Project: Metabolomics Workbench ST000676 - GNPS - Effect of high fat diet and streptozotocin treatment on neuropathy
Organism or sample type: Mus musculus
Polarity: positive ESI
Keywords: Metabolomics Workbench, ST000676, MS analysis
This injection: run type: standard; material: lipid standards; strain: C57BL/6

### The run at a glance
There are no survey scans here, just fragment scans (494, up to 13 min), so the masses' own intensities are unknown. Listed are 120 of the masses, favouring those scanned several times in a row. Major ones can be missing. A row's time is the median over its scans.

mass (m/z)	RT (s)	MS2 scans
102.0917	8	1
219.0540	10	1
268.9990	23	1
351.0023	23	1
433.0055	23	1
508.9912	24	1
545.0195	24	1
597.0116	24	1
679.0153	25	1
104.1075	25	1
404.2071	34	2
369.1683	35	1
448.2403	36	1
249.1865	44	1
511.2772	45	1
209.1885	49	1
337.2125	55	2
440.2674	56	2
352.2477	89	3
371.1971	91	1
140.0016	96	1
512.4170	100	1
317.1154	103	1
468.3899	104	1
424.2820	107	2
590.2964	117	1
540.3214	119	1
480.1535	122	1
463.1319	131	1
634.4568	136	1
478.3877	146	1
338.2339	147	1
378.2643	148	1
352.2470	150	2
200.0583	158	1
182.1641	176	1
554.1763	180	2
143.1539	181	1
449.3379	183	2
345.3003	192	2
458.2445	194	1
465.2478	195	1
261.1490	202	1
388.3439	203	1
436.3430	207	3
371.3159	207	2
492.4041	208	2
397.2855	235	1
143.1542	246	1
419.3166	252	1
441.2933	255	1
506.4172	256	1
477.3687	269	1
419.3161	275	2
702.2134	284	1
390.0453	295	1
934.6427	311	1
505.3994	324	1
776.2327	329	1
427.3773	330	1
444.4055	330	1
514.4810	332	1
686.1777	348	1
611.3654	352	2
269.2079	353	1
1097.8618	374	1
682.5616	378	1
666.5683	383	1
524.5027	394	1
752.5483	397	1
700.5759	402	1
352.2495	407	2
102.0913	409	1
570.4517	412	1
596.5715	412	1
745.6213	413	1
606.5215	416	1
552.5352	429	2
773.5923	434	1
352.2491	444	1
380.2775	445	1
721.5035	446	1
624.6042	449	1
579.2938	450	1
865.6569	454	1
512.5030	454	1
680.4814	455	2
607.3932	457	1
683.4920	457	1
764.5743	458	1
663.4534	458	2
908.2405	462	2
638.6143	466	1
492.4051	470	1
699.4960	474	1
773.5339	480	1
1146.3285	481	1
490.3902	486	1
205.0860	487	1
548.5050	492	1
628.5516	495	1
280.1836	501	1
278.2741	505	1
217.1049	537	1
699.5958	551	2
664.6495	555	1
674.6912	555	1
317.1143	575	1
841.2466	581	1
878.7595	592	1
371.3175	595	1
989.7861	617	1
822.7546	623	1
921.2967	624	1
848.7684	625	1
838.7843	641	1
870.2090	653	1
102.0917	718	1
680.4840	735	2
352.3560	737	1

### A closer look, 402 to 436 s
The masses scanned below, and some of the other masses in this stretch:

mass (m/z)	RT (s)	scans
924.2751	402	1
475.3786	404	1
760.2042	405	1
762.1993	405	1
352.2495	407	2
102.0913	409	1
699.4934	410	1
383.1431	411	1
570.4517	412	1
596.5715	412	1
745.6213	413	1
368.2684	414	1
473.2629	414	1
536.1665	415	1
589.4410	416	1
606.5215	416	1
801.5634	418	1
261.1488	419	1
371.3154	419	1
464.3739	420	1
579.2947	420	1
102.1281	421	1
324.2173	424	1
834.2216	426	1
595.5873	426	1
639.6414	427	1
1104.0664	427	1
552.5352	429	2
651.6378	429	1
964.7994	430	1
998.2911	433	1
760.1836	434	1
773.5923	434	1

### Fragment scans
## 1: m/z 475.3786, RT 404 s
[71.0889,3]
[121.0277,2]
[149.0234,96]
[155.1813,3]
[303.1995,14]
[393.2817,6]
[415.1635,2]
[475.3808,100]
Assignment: Ion formula C30H51O4+; adduct and structure open. Likely class: Benzene and substituted derivatives.
Peak formulas, by exact mass:
149.0234 = C8H5O3+
475.3808 = C30H51O4+ (precursor)

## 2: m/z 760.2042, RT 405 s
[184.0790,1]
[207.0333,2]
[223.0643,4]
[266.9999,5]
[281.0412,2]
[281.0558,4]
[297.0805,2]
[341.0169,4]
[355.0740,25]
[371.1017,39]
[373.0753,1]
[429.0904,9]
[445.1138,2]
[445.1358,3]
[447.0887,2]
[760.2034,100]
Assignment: Likely siloxane background ion.

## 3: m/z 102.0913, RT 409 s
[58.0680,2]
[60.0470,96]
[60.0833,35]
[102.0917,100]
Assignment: Best ion formula, uncertain: C5H12NO+.

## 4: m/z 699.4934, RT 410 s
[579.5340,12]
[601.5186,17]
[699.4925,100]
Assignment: C37H73NaO8P+; most likely C37H73O8P as [M+Na]+. No structure assigned. Likely class: Glycerophospholipids.
Peak formulas, by exact mass:
579.5340 = C35H72NaO4+
601.5186 = C37H70NaO4+
699.4925 = C37H73NaO8P+ (precursor)

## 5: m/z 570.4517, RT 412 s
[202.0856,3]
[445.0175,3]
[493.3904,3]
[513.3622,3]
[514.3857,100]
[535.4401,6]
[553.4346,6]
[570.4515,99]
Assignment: Candidate ion formulas, none certain: C36H60NO4+ 0.35. Precursor loses C4H8 to 514.3857.

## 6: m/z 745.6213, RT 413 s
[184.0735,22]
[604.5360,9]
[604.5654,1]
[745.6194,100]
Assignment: Ion formula C42H86N2O6P+; adduct and structure open.
Peak formulas, by exact mass:
184.0735 = C5H15NO4P+
745.6194 = C42H86N2O6P+ (precursor)

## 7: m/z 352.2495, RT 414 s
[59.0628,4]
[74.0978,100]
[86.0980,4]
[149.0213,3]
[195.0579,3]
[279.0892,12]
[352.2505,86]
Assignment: Ion formula C20H34NO4+; adduct and structure open. A better scan would help confirm this.

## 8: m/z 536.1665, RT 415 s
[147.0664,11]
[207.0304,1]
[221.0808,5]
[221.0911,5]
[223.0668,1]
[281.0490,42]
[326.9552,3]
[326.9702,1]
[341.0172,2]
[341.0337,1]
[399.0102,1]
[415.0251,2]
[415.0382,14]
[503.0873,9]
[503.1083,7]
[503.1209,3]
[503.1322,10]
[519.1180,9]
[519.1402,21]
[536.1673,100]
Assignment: Likely siloxane background ion.

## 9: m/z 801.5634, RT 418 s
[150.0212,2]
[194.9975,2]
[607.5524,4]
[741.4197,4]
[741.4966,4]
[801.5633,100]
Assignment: Best ion formula, uncertain: C42H83NaO10P+. This ion alone may not settle the call.

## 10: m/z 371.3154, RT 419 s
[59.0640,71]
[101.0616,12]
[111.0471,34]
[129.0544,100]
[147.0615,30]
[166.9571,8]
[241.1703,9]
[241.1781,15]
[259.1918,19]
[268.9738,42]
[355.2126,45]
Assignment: Best ion formula, uncertain: C22H43O4+. The call may need more than this one scan.

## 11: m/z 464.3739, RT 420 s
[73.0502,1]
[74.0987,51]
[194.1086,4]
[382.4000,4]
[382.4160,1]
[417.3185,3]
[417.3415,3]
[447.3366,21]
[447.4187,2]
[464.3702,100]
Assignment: Best ion formula, uncertain: C28H50NO4+. A better scan would help confirm this.

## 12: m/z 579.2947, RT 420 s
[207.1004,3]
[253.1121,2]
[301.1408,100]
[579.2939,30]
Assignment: Best ion formula, uncertain: C32H44NaO8+. A better scan would help confirm this.

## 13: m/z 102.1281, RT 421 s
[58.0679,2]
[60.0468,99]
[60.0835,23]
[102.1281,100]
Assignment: Best ion formula, uncertain: C6H16N+.

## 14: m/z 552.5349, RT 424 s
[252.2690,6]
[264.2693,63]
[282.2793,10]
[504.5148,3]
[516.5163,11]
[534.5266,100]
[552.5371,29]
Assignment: Fragments are those of a ceramide. Mass fits Cer 18:1;O2/17:0, C35H69NO3, as [M+H]+.
Peak formulas, by exact mass:
252.2690 = C17H34N+
264.2693 = C18H34N+
282.2793 = C18H36NO+
516.5163 = C35H66NO+
534.5266 = C35H68NO2+
552.5371 = C35H70NO3+ (precursor)

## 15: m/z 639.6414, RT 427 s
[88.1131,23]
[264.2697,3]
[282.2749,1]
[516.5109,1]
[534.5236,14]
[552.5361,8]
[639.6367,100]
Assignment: Candidate ion formulas, none certain: C40H83N2O3+ 0.17. By mass alone: 88.1131 C5H14N+.

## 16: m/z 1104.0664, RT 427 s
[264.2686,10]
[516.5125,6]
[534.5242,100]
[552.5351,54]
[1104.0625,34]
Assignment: Appears at about the same time as scan 14, and together they fit one molecule, C35H69NO3, as [M+H]+ there and [2M+H]+ here. The ion is then C70H139N2O6+.

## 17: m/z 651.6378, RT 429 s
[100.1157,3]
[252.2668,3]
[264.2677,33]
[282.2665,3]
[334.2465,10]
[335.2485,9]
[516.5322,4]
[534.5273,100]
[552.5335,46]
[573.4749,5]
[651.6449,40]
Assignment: Probably Cer 41:2;O2, C41H79NO3, as [M+NH4]+.
Peak formulas, by exact mass:
264.2677 = C18H34N+
534.5273 = C35H68NO2+
552.5335 = C35H70NO3+
651.6449 = C41H83N2O3+ (precursor)

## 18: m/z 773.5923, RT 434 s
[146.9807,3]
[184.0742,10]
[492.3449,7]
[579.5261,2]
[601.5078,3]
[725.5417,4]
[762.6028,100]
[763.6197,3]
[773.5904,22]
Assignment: Ion formula C45H82NaO8+; adduct and structure open. This ion alone may not settle the call. Much of the strong signal is not assigned to this ion.

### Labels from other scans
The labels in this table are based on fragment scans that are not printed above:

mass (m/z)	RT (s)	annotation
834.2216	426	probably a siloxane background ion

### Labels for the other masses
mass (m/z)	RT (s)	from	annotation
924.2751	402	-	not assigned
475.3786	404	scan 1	C30H51O4+
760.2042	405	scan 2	probably a siloxane background ion
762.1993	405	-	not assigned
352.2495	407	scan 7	probably C20H34NO4+
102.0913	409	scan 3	tentatively C5H12NO+
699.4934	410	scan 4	probably C37H73O8P [M+Na]+
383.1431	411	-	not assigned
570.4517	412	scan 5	not assigned
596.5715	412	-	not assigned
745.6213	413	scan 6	C42H86N2O6P+
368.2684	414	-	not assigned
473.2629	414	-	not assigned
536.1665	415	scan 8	probably a siloxane background ion
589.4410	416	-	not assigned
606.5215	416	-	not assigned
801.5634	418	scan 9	tentatively C42H83NaO10P+
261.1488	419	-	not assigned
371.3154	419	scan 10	tentatively C22H43O4+
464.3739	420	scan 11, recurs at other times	tentatively C28H50NO4+ (perhaps background, or a peak's tail)
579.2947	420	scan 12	tentatively C32H44NaO8+
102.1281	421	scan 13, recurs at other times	tentatively C6H16N+ (perhaps background, or a peak's tail)
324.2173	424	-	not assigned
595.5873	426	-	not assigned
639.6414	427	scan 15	not assigned
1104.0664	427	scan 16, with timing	probably [2M+H]+ of the molecule that gives 552.5352 (Cer 18:1;O2/17:0)
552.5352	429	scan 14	Cer 18:1;O2/17:0, C35H69NO3 [M+H]+
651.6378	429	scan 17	likely Cer 41:2;O2, C41H79NO3 [M+NH4]+
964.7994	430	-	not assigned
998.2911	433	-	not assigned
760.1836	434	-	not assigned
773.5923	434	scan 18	probably C45H82NaO8+ (the spectrum may be mixed)

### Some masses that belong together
- At 429 s, 2 masses probably come from one molecule, Cer 18:1;O2/17:0 (C35H69NO3): 552.5352 [M+H]+ and 1104.0664 [2M+H]+.